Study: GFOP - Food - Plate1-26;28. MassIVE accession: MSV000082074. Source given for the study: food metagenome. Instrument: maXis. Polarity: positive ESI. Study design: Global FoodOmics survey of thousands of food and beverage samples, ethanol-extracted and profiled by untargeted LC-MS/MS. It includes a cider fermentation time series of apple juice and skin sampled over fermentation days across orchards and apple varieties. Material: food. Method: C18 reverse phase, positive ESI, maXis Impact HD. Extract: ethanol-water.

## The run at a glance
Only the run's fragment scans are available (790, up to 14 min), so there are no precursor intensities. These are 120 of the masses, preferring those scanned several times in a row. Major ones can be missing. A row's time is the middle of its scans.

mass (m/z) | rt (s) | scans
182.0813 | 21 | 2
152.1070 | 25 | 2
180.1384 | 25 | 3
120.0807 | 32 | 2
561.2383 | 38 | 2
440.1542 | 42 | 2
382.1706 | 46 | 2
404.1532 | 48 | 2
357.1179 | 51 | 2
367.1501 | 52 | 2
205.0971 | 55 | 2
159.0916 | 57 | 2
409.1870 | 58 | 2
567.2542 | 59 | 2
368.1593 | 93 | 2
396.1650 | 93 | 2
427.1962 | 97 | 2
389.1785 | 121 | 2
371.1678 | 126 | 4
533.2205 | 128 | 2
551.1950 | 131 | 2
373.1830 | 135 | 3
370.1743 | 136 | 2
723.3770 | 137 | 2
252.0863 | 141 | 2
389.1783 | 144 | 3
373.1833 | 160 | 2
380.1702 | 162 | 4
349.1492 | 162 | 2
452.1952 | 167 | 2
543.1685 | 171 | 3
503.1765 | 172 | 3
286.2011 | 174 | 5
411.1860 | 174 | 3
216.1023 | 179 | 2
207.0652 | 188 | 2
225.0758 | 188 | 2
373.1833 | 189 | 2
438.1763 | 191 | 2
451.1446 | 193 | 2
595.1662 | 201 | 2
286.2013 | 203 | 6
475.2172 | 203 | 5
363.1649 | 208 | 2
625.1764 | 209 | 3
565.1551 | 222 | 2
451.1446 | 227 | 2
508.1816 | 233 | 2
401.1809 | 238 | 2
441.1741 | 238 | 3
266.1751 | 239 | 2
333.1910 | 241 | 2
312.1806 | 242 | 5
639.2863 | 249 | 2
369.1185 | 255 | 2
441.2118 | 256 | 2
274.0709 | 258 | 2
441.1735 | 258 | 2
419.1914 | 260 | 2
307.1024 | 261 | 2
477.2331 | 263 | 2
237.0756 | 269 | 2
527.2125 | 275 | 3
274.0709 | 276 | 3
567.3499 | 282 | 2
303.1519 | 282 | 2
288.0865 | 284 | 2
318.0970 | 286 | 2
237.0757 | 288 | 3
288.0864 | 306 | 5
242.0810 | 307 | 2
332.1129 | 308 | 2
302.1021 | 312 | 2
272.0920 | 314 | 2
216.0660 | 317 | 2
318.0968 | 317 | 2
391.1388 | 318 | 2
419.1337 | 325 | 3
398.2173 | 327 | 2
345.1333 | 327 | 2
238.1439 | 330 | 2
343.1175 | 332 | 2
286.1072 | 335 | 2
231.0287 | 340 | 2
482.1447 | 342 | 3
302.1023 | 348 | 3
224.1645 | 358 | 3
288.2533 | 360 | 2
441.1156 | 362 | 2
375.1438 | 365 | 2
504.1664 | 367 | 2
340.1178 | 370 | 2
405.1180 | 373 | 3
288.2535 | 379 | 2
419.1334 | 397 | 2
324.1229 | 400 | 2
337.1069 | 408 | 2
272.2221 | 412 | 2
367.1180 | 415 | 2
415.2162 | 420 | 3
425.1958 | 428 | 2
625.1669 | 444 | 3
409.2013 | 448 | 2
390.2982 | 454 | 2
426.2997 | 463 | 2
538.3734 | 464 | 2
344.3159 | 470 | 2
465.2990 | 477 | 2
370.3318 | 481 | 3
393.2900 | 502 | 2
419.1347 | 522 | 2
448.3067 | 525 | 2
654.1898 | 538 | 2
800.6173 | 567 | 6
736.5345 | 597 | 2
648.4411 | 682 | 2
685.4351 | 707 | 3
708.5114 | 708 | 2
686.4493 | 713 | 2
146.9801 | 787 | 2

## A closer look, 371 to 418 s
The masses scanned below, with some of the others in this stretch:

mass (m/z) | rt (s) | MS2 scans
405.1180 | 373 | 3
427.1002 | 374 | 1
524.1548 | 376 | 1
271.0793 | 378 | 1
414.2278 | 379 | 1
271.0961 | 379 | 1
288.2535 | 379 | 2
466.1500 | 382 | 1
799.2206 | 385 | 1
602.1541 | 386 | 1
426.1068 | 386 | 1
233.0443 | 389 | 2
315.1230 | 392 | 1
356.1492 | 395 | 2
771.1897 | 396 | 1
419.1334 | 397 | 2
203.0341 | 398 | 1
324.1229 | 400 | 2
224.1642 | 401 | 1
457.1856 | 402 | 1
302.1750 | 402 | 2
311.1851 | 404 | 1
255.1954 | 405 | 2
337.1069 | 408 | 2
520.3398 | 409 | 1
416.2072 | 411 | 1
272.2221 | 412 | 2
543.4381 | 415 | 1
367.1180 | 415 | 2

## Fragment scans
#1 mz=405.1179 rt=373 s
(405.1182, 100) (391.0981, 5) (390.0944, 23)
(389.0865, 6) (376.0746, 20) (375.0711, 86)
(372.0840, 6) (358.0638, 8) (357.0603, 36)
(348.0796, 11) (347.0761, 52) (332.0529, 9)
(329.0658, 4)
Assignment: Likely formula C20H20O9 ([M+H]+, ion C20H21O9+). Confidence 0.99. Likely class: Flavonoids.
Peaks: 405.1182 C20H21O9+ (precursor) | 390.0944 C19H18O9+• | 389.0865 C19H17O9+ loss of CH4 | 375.0711 C18H15O9+ loss of C2H6 | 357.0603 C18H13O8+ | 347.0761 C17H15O8+ loss of C3H6O | 332.0529 C16H12O8+• | 329.0658 C17H13O7+ loss of C3H8O2

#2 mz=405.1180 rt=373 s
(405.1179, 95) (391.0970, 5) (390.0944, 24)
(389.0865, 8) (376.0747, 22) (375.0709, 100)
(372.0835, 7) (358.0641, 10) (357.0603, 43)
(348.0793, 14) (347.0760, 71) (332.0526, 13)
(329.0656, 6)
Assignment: Likely formula C20H20O9 ([M+H]+, ion C20H21O9+). Confidence 1.00. Likely class: Flavonoids.
Peaks: 405.1179 C20H21O9+ (precursor) | 390.0944 C19H18O9+• | 389.0865 C19H17O9+ loss of CH4 | 375.0709 C18H15O9+ loss of C2H6 | 357.0603 C18H13O8+ | 347.0760 C17H15O8+ loss of C3H6O | 332.0526 C16H12O8+• | 329.0656 C17H13O7+ loss of C3H8O2
Candidates for C20H20O9 [M+H]+, with the chance of each: COc1ccc(-c2oc3c(OC)c(OC)c(O)c(O)c3c(=O)c2OC)cc1OC, p=16% | 5,7-Dihydroxy-3,6,8,3',4'-pentamethoxyflavone, COc1ccc(-c2oc3c(OC)c(O)c(OC)c(O)c3c(=O)c2OC)cc1OC, p=11% | 3,5-dihydroxy-6,7,8,3',4'-pentamethoxyflavone, COc1ccc(-c2oc3c(OC)c(OC)c(OC)c(O)c3c(=O)c2O)cc1OC, p=4% | not listed, p=69%

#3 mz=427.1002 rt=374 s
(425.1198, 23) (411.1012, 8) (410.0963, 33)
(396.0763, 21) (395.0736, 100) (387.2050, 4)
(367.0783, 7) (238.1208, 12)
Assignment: Elutes with scan 1, and the two masses fit one molecule, C20H20O9, as [M+H]+ there and [M+Na]+ here. Tentatively 5,7-Dihydroxy-3,6,8,3',4'-pentamethoxyflavone, COc1ccc(-c2oc3c(OC)c(O)c(OC)c(O)c3c(=O)c2OC)cc1OC or a related isomer (C20H20O9, [M+Na]+). Confidence 0.51. Likely class: Flavonoids. Another ion of the same compound would help confirm this.
Peaks: 410.0963 C20H19NaO8+• | 395.0736 C19H16NaO8+ loss of CH4O | 367.0783 C18H16NaO7+ loss of C2H4O2

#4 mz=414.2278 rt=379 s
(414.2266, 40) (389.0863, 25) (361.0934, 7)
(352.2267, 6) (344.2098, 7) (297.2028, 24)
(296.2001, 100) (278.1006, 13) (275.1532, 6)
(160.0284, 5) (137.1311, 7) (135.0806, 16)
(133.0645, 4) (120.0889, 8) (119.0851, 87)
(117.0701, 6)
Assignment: Ion formula C24H32NO5+; adduct and structure open. Confidence 0.96.
Peaks: 414.2266 C24H32NO5+ (precursor) | 352.2267 C23H30NO2+ loss of CH2O3 | 296.2001 C20H26NO+ loss of C4H6O4 | 135.0806 C9H11O+ | 133.0645 C9H9O+ | 119.0851 C9H11+ | 117.0701 C9H9+

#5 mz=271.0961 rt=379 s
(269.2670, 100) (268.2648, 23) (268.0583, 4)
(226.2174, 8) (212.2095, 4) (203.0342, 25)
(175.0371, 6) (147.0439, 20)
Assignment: Tentative composition C16H15O4+. Some main peaks are unassigned, so the spectrum may be mixed.

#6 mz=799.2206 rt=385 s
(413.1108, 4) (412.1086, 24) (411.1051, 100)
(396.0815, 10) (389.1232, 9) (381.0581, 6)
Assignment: Ion formula C40H40NaO16+; adduct and structure open. Confidence 0.98. Likely class: Flavonoids.
Peaks: 411.1051 C20H20NaO8+ | 396.0815 C19H17NaO8+• | 389.1232 C20H21O8+ | 381.0581 C18H14NaO8+

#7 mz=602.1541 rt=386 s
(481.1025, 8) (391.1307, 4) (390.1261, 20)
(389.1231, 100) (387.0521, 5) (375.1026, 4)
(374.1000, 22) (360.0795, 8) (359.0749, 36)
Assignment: Tentative composition C25H32NO14S+. Confidence 0.51.
Peaks: 389.1231 C20H21O8+ | 374.1000 C19H18O8+• | 359.0749 C18H15O8+

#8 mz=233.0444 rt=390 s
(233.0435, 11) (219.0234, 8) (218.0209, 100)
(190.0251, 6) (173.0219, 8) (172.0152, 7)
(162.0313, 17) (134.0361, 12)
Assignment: Likely formula C12H8O5 ([M+H]+, ion C12H9O5+). Confidence 0.99. Likely class: Coumarins and derivatives.
Peaks: 233.0435 C12H9O5+ (precursor) | 218.0209 C11H6O5+• | 162.0313 C9H6O3+• | 134.0361 C8H6O2+•
Candidates for C12H8O5 [M+H]+, with the chance of each: 8-Hydroxybergapten, COc1c2ccoc2c(O)c2oc(=O)ccc12, p=5% | 5-Hydroxyxanthotoxin, COc1c2occc2c(O)c2ccc(=O)oc12, p=5% | 6-hydroxy-5-methoxyfuro[2,3-h]chromen-2-one, COc1c(O)c2occc2c2oc(=O)ccc12 (in silico), p=3% | not listed, p=87%

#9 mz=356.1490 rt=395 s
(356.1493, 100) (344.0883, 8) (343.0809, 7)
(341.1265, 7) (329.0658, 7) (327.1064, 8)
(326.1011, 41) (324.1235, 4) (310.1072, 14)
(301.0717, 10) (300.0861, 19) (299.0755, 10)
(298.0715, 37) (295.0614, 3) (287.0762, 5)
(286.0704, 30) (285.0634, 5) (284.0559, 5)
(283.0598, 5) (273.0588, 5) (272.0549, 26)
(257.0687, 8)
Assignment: Ion formula C20H22NO5+; adduct and structure open. Confidence 0.97. Likely class: Quinolines and derivatives.
Peaks: 356.1493 C20H22NO5+ (precursor) | 341.1265 C19H19NO5+• | 326.1011 C18H16NO5+ loss of C2H6 | 324.1235 C19H18NO4+ loss of CH4O | 310.1072 C18H16NO4+ loss of C2H6O | 300.0861 C16H14NO5+ loss of C4H8 | 298.0715 C16H12NO5+ loss of C4H10 | 286.0704 C15H12NO5+ loss of C5H10 | 285.0634 C15H11NO5+• | 284.0559 C15H10NO5+ loss of C5H12 | 283.0598 C16H11O5+ loss of C4H11N | 272.0549 C14H10NO5+ loss of C6H12 | 257.0687 C14H11NO4+•

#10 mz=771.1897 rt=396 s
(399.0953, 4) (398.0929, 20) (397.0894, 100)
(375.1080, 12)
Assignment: Ion formula C38H36NaO16+; adduct and structure open. Confidence 0.97.
Peaks: 397.0894 C19H18NaO8+ | 375.1080 C19H19O8+

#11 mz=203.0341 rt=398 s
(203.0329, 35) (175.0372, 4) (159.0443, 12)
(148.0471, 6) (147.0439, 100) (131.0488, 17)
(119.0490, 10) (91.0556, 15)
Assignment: Likely formula C11H6O4 ([M+H]+, ion C11H7O4+). Confidence 1.00. Likely class: Coumarins and derivatives.
Peaks: 203.0329 C11H7O4+ (precursor) | 159.0443 C10H7O2+ loss of CO2 | 147.0439 C9H7O2+ loss of C2O2 | 131.0488 C9H7O+ loss of C2O3 | 119.0490 C8H7O+ loss of C3O3

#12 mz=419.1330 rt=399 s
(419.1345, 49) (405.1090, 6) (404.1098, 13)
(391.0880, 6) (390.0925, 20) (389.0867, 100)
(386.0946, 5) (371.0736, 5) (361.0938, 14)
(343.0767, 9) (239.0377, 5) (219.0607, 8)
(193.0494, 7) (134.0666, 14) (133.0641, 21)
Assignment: Tentative composition C21H23O9+. May be an in-source fragment. Confidence 0.71.
Peaks: 419.1345 C21H23O9+ (precursor) | 404.1098 C20H20O9+• | 389.0867 C19H17O9+ loss of C2H6 | 193.0494 C10H9O4+ | 133.0641 C9H9O+

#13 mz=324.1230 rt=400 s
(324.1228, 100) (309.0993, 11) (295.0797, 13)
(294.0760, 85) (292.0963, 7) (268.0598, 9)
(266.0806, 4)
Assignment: Ion formula C19H18NO4+; adduct and structure open. Confidence 1.00. Likely class: Quinolines and derivatives.
Peaks: 324.1228 C19H18NO4+ (precursor) | 309.0993 C18H15NO4+• | 294.0760 C17H12NO4+ loss of C2H6 | 292.0963 C18H14NO3+ loss of CH4O | 268.0598 C15H10NO4+ loss of C4H8 | 266.0806 C16H12NO3+ loss of C3H6O

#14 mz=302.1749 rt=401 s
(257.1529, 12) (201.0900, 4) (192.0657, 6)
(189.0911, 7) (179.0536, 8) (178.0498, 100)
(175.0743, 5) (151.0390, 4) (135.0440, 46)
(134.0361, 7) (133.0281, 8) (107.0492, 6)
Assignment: Likely formula C18H23NO3 ([M+H]+, ion C18H24NO3+). Confidence 0.98. Likely class: Prenol lipids.
Peaks: 257.1529 C17H21O2+ loss of CH3NO | 201.0900 C13H13O2+ loss of C5H11NO | 192.0657 C10H10NO3+ loss of C8H14 | 189.0911 C12H13O2+ loss of C6H11NO | 178.0498 C9H8NO3+ loss of C9H16 | 151.0390 C8H7O3+ loss of C10H17N | 135.0440 C8H7O2+ loss of C10H17NO | 133.0281 C8H5O2+ loss of C10H19NO | 107.0492 C7H7O+ loss of C11H17NO2

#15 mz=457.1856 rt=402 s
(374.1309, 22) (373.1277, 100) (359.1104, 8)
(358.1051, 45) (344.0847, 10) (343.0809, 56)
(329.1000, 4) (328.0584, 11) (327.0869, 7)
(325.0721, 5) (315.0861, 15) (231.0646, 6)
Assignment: Tentative composition C25H29O8+. Confidence 0.84.
Peaks: 373.1277 C20H21O7+ loss of C5H8O | 358.1051 C19H18O7+• | 343.0809 C18H15O7+ loss of C7H14O | 328.0584 C17H12O7+• | 327.0869 C18H15O6+ loss of C7H14O2 | 315.0861 C17H15O6+ loss of C8H14O2 | 231.0646 C13H11O4+

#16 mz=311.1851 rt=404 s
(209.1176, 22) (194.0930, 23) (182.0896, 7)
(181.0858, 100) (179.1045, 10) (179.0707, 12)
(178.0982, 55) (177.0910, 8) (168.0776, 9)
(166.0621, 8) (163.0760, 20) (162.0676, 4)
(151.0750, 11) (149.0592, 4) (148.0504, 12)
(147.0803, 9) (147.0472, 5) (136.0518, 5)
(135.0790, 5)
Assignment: Likely formula C17H26O5 ([M+H]+, ion C17H27O5+). Confidence 0.95.
Peaks: 209.1176 C12H17O3+ loss of C5H10O2 | 194.0930 C11H14O3+• | 181.0858 C10H13O3+ loss of C7H14O2 | 179.0707 C10H11O3+ loss of C7H16O2 | 178.0982 C11H14O2+• | 177.0910 C11H13O2+ loss of C6H14O3 | 163.0760 C10H11O2+ loss of C7H16O3 | 151.0750 C9H11O2+ loss of C8H16O3 | 149.0592 C9H9O2+ loss of C8H18O3 | 147.0803 C10H11O+ loss of C7H16O4
Candidates for C17H26O5 [M+H]+, with the chance of each: COc1cc(CCCOC(=O)CC(C)C)cc(OC)c1OC (in silico), p=13% | CCC(C)C(=O)OCCCc1cc(OC)c(OC)c(OC)c1 (in silico), p=4% | not listed, p=83%

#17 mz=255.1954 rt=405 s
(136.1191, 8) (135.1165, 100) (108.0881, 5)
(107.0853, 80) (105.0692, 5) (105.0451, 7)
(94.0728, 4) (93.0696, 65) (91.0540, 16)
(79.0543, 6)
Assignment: Likely formula C15H26O3 ([M+H]+, ion C15H27O3+). Confidence 0.83.
Peaks: 135.1165 C10H15+ loss of C5H12O3 | 107.0853 C8H11+ loss of C7H16O3 | 105.0692 C8H9+ | 93.0696 C7H9+ loss of C8H18O3 | 91.0540 C7H7+ | 79.0543 C6H7+ loss of C9H20O3

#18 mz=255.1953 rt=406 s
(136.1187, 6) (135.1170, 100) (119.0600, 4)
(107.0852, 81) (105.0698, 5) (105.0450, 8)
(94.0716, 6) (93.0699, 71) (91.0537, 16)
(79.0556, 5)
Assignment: Likely formula C15H26O3 ([M+H]+, ion C15H27O3+). Confidence 0.83.
Peaks: 135.1170 C10H15+ loss of C5H12O3 | 107.0852 C8H11+ loss of C7H16O3 | 105.0698 C8H9+ | 93.0699 C7H9+ loss of C8H18O3 | 91.0537 C7H7+

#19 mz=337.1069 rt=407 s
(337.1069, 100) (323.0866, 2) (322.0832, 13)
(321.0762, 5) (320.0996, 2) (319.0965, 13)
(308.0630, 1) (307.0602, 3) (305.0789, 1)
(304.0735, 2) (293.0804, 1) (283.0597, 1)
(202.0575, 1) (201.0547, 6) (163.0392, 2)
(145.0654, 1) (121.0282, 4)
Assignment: Ion formula C20H17O5+; adduct and structure open. Confidence 1.00. Likely class: Flavonoids.
Peaks: 337.1069 C20H17O5+ (precursor) | 322.0832 C19H14O5+• | 321.0762 C19H13O5+ loss of CH4 | 319.0965 C20H15O4+ loss of H2O | 307.0602 C18H11O5+ loss of C2H6 | 304.0735 C19H12O4+• | 293.0804 C18H13O4+ loss of C2H4O | 283.0597 C16H11O5+ loss of C4H6 | 201.0547 C12H9O3+ loss of C8H8O2 | 163.0392 C9H7O3+ loss of C11H10O2 | 145.0654 C10H9O+ loss of C10H8O4 | 121.0282 C7H5O2+

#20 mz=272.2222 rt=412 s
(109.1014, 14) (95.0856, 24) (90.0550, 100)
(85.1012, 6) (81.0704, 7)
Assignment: Level 2: C15H29NO3 | [M+H]+ | CCCCCCCCCCCC(=O)NC(C)C(=O)O Alternative with the same formula: N-Dodecanoyl-N-methylglycine.
Peaks: 109.1014 C8H13+ loss of C7H17NO3 | 95.0856 C7H11+ loss of C8H19NO3 | 90.0550 C3H8NO2+ loss of C12H22O | 85.1012 C6H13+ loss of C9H17NO3 | 81.0704 C6H9+ loss of C9H21NO3

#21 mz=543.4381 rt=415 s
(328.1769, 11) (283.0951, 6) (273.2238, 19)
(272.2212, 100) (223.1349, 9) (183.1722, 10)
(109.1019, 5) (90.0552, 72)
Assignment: Elutes with scan 20, and the two masses fit one molecule, C15H29NO3, as [M+H]+ there and [2M+H]+ here. The ion is then C30H59N2O6+.
Peaks: 272.2212 C15H30NO3+ | 109.1019 C8H13+ | 90.0552 C3H8NO2+

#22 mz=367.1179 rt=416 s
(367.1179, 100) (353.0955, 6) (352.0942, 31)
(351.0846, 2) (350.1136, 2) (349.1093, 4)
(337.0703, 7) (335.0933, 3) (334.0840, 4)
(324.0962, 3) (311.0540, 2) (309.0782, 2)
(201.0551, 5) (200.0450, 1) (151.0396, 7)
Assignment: Likely formula C21H18O6 ([M+H]+, ion C21H19O6+). Confidence 0.96. Likely class: Flavonoids.
Peaks: 367.1179 C21H19O6+ (precursor) | 352.0942 C20H16O6+• | 337.0703 C19H13O6+ loss of C2H6 | 334.0840 C20H14O5+• | 311.0540 C17H11O6+ loss of C4H8 | 201.0551 C12H9O3+ loss of C9H10O3 | 151.0396 C8H7O3+

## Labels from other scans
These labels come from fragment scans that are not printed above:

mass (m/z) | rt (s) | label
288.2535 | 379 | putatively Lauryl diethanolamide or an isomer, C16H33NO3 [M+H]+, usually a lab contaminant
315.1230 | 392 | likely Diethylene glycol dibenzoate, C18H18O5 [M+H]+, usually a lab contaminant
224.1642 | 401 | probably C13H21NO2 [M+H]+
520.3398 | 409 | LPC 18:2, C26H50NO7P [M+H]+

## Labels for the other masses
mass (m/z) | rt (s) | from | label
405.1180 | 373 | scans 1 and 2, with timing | probably [M+H]+ of the molecule that gives 427.1002 (C20H20O9)
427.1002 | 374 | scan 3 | tentatively 5,7-Dihydroxy-3,6,8,3',4'-pentamethoxyflavone or an isomer, C20H20O9 [M+Na]+
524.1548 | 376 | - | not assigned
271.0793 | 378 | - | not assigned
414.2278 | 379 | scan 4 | C24H32NO5+
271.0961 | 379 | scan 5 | tentatively C16H15O4+ (the spectrum may be mixed)
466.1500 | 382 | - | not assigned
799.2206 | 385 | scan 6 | C40H40NaO16+
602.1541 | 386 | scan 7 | tentatively C25H32NO14S+
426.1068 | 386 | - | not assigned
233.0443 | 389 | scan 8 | probably C12H8O5 [M+H]+
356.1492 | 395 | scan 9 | C20H22NO5+
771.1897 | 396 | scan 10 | C38H36NaO16+
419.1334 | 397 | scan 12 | tentatively C21H23O9+
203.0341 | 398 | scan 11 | probably C11H6O4 [M+H]+
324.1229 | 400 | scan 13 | C19H18NO4+
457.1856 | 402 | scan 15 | tentatively C25H29O8+
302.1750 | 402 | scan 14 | probably C18H23NO3 [M+H]+
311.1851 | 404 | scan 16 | probably C17H26O5 [M+H]+
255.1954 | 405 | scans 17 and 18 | probably C15H26O3 [M+H]+
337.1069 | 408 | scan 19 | C20H17O5+
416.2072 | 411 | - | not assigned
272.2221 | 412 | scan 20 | putatively CCCCCCCCCCCC(=O)NC(C)C(=O)O or an isomer, C15H29NO3 [M+H]+
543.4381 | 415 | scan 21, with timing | probably [2M+H]+ of the molecule that gives 272.2221 (putatively CCCCCCCCCCCC(=O)NC(C)C(=O)O or an isomer)
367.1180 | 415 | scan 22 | probably C21H18O6 [M+H]+

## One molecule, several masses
- At 374 s, 2 masses probably come from one molecule, tentatively 5,7-Dihydroxy-3,6,8,3',4'-pentamethoxyflavone or an isomer (C20H20O9): 427.1002 [M+Na]+ and 405.1180 [M+H]+.
- At 412 s, 2 masses probably come from one molecule, putatively CCCCCCCCCCCC(=O)NC(C)C(=O)O or an isomer (C15H29NO3): 272.2221 [M+H]+ and 543.4381 [2M+H]+.